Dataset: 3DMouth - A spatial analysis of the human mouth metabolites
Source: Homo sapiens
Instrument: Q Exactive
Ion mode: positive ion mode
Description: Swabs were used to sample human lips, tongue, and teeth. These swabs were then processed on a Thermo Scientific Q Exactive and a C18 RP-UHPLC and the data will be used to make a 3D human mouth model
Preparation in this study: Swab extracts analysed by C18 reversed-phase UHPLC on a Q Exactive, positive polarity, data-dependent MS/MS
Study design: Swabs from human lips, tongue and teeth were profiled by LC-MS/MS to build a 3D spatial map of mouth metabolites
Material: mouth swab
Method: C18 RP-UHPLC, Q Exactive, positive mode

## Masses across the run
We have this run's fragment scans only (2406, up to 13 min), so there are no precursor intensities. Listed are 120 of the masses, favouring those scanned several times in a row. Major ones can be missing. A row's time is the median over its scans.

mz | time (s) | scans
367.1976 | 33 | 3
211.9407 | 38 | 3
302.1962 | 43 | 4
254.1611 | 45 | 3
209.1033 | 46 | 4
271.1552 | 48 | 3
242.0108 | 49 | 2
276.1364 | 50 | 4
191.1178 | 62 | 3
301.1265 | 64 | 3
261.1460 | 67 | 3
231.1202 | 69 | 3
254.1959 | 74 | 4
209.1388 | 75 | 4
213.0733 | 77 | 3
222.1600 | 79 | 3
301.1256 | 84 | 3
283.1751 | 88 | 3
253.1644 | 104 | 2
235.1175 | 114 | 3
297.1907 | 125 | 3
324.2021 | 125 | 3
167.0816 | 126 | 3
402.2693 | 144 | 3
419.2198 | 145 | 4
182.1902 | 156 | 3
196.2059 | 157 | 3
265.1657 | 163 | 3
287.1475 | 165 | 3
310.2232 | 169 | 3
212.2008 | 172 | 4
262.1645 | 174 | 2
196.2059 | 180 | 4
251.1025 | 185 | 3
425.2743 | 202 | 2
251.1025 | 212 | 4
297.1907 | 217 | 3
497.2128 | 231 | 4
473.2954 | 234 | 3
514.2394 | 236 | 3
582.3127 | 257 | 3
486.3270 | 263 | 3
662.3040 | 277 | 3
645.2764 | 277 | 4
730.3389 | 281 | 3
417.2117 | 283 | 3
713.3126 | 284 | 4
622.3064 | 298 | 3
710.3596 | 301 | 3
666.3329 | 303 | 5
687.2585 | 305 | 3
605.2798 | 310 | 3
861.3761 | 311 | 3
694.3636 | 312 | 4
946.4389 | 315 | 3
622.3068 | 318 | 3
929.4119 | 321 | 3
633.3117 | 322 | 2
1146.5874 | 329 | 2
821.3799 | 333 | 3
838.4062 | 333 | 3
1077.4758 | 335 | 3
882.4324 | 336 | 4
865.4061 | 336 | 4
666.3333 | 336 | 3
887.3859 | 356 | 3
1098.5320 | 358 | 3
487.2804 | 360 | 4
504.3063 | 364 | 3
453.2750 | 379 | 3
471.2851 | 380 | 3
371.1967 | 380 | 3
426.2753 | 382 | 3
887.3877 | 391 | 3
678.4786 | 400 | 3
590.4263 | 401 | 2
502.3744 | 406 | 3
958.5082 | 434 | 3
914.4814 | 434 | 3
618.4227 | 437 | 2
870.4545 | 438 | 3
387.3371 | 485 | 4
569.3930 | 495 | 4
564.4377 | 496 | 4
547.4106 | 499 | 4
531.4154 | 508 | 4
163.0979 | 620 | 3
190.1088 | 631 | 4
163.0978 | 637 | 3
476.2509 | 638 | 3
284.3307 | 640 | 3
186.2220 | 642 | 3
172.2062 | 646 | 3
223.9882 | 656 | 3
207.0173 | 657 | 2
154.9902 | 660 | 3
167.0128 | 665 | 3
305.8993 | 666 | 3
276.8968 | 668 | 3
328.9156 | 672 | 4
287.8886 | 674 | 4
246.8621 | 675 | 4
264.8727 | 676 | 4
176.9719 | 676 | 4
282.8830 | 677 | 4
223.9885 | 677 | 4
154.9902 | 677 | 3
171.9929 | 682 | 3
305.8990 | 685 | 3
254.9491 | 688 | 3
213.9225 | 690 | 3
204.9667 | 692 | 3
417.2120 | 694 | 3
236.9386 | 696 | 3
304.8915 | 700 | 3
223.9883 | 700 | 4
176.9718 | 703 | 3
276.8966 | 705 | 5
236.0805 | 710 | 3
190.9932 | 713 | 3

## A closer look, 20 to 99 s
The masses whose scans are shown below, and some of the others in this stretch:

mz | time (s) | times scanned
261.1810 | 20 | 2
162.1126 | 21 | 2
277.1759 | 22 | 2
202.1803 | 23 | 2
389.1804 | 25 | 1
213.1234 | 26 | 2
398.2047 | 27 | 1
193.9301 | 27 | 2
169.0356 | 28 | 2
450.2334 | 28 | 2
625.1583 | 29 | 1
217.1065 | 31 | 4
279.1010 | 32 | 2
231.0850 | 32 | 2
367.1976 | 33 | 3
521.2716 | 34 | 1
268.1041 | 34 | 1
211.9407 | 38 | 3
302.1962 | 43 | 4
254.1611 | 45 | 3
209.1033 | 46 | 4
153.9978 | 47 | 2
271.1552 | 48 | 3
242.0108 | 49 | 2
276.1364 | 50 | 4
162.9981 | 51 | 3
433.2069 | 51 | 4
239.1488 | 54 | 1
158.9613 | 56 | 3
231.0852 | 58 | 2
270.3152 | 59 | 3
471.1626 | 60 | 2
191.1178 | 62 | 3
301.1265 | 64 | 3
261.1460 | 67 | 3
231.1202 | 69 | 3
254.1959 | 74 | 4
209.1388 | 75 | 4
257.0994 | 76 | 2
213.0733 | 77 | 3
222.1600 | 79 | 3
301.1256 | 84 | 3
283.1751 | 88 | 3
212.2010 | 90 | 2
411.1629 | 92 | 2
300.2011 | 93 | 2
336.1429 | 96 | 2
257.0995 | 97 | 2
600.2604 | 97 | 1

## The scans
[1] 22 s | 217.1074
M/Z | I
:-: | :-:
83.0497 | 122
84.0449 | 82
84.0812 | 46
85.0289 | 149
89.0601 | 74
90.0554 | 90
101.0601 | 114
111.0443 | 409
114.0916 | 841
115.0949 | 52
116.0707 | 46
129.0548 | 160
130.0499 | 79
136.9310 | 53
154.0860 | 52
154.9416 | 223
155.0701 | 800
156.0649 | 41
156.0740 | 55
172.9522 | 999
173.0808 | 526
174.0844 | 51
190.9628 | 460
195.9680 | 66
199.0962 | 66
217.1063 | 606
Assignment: Tentative composition C10H17O5+.

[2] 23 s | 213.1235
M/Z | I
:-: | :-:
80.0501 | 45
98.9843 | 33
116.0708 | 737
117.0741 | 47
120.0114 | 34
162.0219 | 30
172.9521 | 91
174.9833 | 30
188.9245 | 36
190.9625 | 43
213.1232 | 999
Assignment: Ion C10H17N2O3+, likely [M+H]+ of C10H16N2O3; structure open. Class: Carboxylic acids and derivatives.
Assigned peaks: m/z 80.0501 C5H6N+; m/z 116.0708 C5H10NO2+ loss of C5H7NO; m/z 213.1232 C10H17N2O3+ (precursor)

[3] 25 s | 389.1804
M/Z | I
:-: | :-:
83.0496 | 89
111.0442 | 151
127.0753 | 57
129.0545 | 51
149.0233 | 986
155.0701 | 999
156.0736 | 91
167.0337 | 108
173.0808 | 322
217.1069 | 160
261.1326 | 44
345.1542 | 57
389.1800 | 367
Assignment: Tentatively NCC(=O)N1CCCC1C(=O)N1CCCC1C(=O)N1CCCC1C(=O)O or a related isomer (C17H26N4O5, [M+Na]+). Class: Polypeptides. Another ion of the same compound would help confirm this.
Assigned peaks: m/z 83.0496 C5H7O+; m/z 111.0442 C6H7O2+; m/z 127.0753 C7H11O2+; m/z 129.0545 C6H9O3+; m/z 149.0233 C8H5O3+; m/z 261.1326 C11H18N4NaO2+; m/z 345.1542 C15H22N4NaO4+ loss of C2H4O; m/z 389.1800 C17H26N4NaO5+ (precursor)

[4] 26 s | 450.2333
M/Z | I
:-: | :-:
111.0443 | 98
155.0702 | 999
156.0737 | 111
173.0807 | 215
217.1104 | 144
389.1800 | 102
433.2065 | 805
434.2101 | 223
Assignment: Likely 1,4,7,14,17,20-hexaoxacyclohexacosane-8,13,21,26-tetrone, O=C1CCCCC(=O)OCCOCCOC(=O)CCCCC(=O)OCCOCCO1 (C20H32O10, [M+NH4]+). Class: Carboxylic acids and derivatives.
Possible structures for C20H32O10 [M+NH4]+ (probability): 1,4,7,14,17,20-hexaoxacyclohexacosane-8,13,21,26-tetrone, O=C1CCCCC(=O)OCCOCCOC(=O)CCCCC(=O)OCCOCCO1 (0.74); none of these (0.26)
Assigned peaks: m/z 111.0443 C6H7O2+; m/z 173.0807 C8H13O4+; m/z 217.1104 C13H15NO2+•; m/z 389.1800 C18H29O9+ loss of C2H7NO; m/z 433.2065 C20H33O10+ loss of NH3

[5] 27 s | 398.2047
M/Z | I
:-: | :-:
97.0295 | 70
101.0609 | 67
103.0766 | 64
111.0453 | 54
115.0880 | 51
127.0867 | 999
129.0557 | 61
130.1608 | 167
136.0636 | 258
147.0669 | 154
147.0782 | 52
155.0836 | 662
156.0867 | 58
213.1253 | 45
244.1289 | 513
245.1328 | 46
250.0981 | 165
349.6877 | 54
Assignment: Ion C17H28N5O6+, likely [M+H]+ of C17H27N5O6; structure open. Class: Polypeptides.
Possible structures for C17H27N5O6 [M+H]+ (probability): NCC(=O)N1CCCC1C(=O)N1CCCC1C(=O)NC(CCC(N)=O)C(=O)O (in silico) (0.15); none of these (0.85)
Assigned peaks: m/z 97.0295 C5H5O2+; m/z 101.0609 C5H9O2+; m/z 103.0766 C5H11O2+; m/z 111.0453 C6H7O2+; m/z 115.0880 C5H11N2O+; m/z 127.0867 C6H11N2O+; m/z 129.0557 C6H9O3+; m/z 136.0636 C7H8N2O+•; m/z 147.0669 C7H7N4+; m/z 213.1253 C10H17N2O3+; m/z 244.1289 C10H18N3O4+; m/z 250.0981 C15H12N3O+

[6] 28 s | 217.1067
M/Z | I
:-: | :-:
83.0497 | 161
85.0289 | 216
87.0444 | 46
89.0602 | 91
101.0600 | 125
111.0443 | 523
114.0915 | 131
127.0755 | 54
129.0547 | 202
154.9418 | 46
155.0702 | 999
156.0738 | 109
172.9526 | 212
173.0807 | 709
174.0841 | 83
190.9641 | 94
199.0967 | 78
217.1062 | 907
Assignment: Tentatively Lactone G (AA-DEG), O=C1CCCCC(=O)OCCOCCO1 (C10H16O5, [M+H]+).
Possible structures for C10H16O5 [M+H]+ (probability): Lactone G (AA-DEG), O=C1CCCCC(=O)OCCOCCO1 (0.61); none of these (0.39)
Assigned peaks: m/z 83.0497 C5H7O+; m/z 85.0289 C4H5O2+; m/z 87.0444 C4H7O2+; m/z 89.0602 C4H9O2+; m/z 101.0600 C5H9O2+; m/z 111.0443 C6H7O2+; m/z 127.0755 C7H11O2+ loss of C3H6O3; m/z 129.0547 C6H9O3+ loss of C4H8O2; m/z 173.0807 C8H13O4+ loss of C2H4O; m/z 199.0967 C10H15O4+ loss of H2O; m/z 217.1062 C10H17O5+ (precursor)

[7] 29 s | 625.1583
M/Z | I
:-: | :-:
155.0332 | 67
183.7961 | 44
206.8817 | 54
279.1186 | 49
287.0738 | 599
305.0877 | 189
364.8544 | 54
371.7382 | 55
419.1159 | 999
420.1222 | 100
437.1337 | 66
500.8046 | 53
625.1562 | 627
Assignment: Ion C22H34NaO19+, likely [M+Na]+ of C22H34O19; structure open. Class: Organooxygen compounds.
Possible structures for C22H34O19 [M+Na]+ (probability): Ribocitrin, O=C(O)CCC(CC(=O)O)(OC1OC(CO)C(OC2OC(CO)C(O)C2OC2OC(CO)C(O)C2O)C1O)C(=O)O (0.46); O=C(O)CCC(CC(=O)O)(OC1OC(CO)C(OC2OC(CO)C(O)C2O)C1OC1OC(CO)C(O)C1O)C(=O)O (0.18); none of these (0.36)
Assigned peaks: m/z 155.0332 C7H7O4+; m/z 279.1186 C22H15+; m/z 287.0738 C10H16NaO8+; m/z 305.0877 C12H17O9+; m/z 419.1159 C15H24NaO12+; m/z 437.1337 C17H25O13+; m/z 625.1562 C22H34NaO19+ (precursor)

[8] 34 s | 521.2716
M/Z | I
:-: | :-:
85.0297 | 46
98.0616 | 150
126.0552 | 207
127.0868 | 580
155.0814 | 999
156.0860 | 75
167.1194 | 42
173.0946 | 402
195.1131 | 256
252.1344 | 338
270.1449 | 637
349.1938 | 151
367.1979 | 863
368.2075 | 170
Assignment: Ion C24H37N6O7+, likely [M+H]+ of C24H36N6O7; structure open. Class: Polypeptides.
Possible structures for C24H36N6O7 [M+H]+ (probability): NCC(=O)N1CCCC1C(=O)N1CCCC1C(=O)N1CCCC1C(=O)N1CCCC1C(=O)NCC(=O)O (in silico) (0.19); O=C(NCC(=O)N1CCCC1C(=O)N1CCCC1C(=O)NCC(=O)N1CCCC1C(=O)O)C1CCCN1 (0.11); none of these (0.70)
Assigned peaks: m/z 85.0297 C4H5O2+; m/z 98.0616 C5H8NO+; m/z 126.0552 C6H8NO2+; m/z 127.0868 C6H11N2O+; m/z 167.1194 C9H15N2O+; m/z 173.0946 C10H11N3+•; m/z 195.1131 C10H15N2O2+; m/z 252.1344 C12H18N3O3+; m/z 270.1449 C12H20N3O4+; m/z 349.1938 C22H25N2O2+; m/z 367.1979 C17H27N4O5+

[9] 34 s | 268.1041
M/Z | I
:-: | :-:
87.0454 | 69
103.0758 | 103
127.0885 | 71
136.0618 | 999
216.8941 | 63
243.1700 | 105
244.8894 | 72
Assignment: Ion C10H14N5O4+, likely [M+H]+ of C10H13N5O4; structure open.
Assigned peaks: m/z 87.0454 C4H7O2+; m/z 103.0758 C5H11O2+; m/z 136.0618 C5H6N5+

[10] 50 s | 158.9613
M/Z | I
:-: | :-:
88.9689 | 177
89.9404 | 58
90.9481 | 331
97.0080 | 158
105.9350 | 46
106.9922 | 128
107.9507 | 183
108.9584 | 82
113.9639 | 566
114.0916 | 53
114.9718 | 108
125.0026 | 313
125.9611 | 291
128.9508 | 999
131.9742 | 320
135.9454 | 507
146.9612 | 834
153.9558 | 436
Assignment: Likely salt cluster ion.

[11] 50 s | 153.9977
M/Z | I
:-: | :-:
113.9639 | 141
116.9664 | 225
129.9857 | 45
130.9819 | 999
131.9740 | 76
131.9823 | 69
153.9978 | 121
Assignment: Likely inorganic or metal-containing ion.

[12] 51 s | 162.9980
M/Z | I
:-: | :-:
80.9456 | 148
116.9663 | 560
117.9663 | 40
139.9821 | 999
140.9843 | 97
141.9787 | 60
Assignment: Likely inorganic or metal-containing ion.

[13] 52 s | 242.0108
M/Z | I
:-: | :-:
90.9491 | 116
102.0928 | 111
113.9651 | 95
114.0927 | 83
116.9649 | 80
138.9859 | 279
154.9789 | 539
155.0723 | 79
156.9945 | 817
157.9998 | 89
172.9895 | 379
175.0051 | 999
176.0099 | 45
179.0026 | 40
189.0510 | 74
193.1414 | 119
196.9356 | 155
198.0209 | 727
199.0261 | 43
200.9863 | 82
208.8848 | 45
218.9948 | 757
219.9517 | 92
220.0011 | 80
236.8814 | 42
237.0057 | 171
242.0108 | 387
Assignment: Probably not a sample metabolite as such: iron adduct ion, FeC8H12NO4+.

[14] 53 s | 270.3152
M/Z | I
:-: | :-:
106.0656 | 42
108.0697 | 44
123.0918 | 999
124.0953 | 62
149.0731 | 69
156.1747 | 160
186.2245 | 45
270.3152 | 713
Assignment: Tentative composition C18H40N+. A better scan would help confirm this. Some main peaks are unassigned, so the spectrum may be mixed.

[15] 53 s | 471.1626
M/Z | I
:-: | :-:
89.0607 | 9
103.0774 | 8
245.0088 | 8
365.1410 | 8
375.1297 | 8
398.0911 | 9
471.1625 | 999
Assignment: The ion is C20H32KO10+. Another ion of the same compound would help confirm this.

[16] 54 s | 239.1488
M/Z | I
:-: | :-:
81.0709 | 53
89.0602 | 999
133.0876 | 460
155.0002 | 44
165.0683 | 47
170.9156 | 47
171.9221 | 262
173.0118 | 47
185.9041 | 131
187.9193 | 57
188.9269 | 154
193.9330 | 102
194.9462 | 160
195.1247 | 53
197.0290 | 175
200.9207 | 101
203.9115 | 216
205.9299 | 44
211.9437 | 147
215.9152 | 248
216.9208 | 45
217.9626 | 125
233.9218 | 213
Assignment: Likely pentaethylene glycol, OCCOCCOCCOCCOCCO or a close isomer (C10H22O6, [M+H]+). Some main peaks are unassigned, so the spectrum may be mixed.

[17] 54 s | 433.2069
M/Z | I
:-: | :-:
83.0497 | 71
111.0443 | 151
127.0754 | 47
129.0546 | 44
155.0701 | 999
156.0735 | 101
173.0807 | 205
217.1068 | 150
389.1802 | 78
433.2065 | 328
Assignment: Tentatively 1,4,7,14,17,20-hexaoxacyclohexacosane-8,13,21,26-tetrone, O=C1CCCCC(=O)OCCOCCOC(=O)CCCCC(=O)OCCOCCO1 (C20H32O10, [M+H]+). Class: Carboxylic acids and derivatives.
Possible structures for C20H32O10 [M+H]+ (probability): 1,4,7,14,17,20-hexaoxacyclohexacosane-8,13,21,26-tetrone, O=C1CCCCC(=O)OCCOCCOC(=O)CCCCC(=O)OCCOCCO1 (0.67); none of these (0.33)
Assigned peaks: m/z 83.0497 C5H7O+; m/z 111.0443 C6H7O2+; m/z 127.0754 C7H11O2+; m/z 129.0546 C6H9O3+; m/z 173.0807 C8H13O4+; m/z 217.1068 C10H17O5+; m/z 389.1802 C18H29O9+ loss of C2H4O; m/z 433.2065 C20H33O10+ (precursor)

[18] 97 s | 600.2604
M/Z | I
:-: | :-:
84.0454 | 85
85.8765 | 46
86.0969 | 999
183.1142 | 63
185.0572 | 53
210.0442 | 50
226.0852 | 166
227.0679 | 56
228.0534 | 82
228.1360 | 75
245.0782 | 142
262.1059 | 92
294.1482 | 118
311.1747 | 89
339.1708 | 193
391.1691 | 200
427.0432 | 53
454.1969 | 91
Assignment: Ion C24H38N7O11+, likely [M+H]+ of C24H37N7O11; structure open.
Assigned peaks: m/z 84.0454 C4H6NO+; m/z 86.0969 C5H12N+; m/z 183.1142 C9H15N2O2+; m/z 226.0852 C10H8N7+; m/z 228.0534 C10H6N5O2+; m/z 228.1360 C10H18N3O3+; m/z 339.1708 C20H23N2O3+

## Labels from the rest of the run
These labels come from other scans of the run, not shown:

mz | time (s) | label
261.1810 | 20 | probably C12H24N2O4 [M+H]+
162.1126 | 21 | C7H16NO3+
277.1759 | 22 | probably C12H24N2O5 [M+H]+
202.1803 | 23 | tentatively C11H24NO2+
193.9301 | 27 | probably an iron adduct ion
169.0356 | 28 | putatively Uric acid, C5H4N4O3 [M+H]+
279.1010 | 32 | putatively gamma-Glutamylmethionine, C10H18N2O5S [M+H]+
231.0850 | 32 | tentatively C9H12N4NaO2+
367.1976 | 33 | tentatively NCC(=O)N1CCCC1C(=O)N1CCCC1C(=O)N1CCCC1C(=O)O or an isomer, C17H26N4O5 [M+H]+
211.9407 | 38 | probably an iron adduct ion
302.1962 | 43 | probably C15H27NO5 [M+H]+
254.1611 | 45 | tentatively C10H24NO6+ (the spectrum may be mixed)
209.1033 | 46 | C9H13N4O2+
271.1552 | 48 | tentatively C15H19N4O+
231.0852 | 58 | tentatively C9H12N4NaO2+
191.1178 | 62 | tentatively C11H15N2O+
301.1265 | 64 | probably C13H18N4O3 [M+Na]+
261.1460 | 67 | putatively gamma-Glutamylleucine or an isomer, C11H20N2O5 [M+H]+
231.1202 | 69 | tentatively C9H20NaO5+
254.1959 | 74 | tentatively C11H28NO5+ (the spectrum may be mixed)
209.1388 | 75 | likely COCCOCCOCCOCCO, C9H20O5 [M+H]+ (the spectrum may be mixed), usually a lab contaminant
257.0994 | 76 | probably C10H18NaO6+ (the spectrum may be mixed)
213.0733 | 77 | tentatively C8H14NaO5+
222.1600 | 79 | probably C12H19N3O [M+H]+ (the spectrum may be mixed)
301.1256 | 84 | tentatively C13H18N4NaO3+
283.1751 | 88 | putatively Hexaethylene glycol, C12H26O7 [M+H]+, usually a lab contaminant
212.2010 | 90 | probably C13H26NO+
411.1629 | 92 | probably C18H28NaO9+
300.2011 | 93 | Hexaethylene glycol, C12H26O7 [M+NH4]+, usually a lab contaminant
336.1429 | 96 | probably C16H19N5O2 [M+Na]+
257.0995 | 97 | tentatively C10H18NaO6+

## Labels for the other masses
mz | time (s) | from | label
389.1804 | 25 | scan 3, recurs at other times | tentatively NCC(=O)N1CCCC1C(=O)N1CCCC1C(=O)N1CCCC1C(=O)O or an isomer, C17H26N4O5 [M+Na]+ (perhaps background, or a peak's tail)
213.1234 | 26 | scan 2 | probably C10H16N2O3 [M+H]+
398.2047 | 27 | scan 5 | probably C17H27N5O6 [M+H]+
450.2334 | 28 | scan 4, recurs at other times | likely 1,4,7,14,17,20-hexaoxacyclohexacosane-8,13,21,26-tetrone, C20H32O10 [M+NH4]+, usually a lab contaminant (perhaps background, or a peak's tail)
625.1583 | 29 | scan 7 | probably C22H34O19 [M+Na]+
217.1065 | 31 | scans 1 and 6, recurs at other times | tentatively Lactone G (AA-DEG), C10H16O5 [M+H]+, usually a lab contaminant (perhaps background, or a peak's tail)
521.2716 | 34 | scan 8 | probably C24H36N6O7 [M+H]+
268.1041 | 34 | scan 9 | probably C10H13N5O4 [M+H]+
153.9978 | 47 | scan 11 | probably an inorganic or metal-containing ion
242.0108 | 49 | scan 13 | probably an iron adduct ion
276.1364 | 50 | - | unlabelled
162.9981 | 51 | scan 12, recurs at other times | probably an inorganic or metal-containing ion (perhaps background, or a peak's tail)
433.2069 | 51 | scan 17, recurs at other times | tentatively 1,4,7,14,17,20-hexaoxacyclohexacosane-8,13,21,26-tetrone, C20H32O10 [M+H]+, usually a lab contaminant (perhaps background, or a peak's tail)
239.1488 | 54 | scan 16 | likely pentaethylene glycol or an isomer, C10H22O6 [M+H]+ (the spectrum may be mixed), usually a lab contaminant
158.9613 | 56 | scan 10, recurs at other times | probably a salt cluster ion (perhaps background, or a peak's tail)
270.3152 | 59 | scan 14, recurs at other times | tentatively C18H40N+ (the spectrum may be mixed) (perhaps background, or a peak's tail)
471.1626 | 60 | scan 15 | probably C20H32KO10+
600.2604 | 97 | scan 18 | probably C24H37N7O11 [M+H]+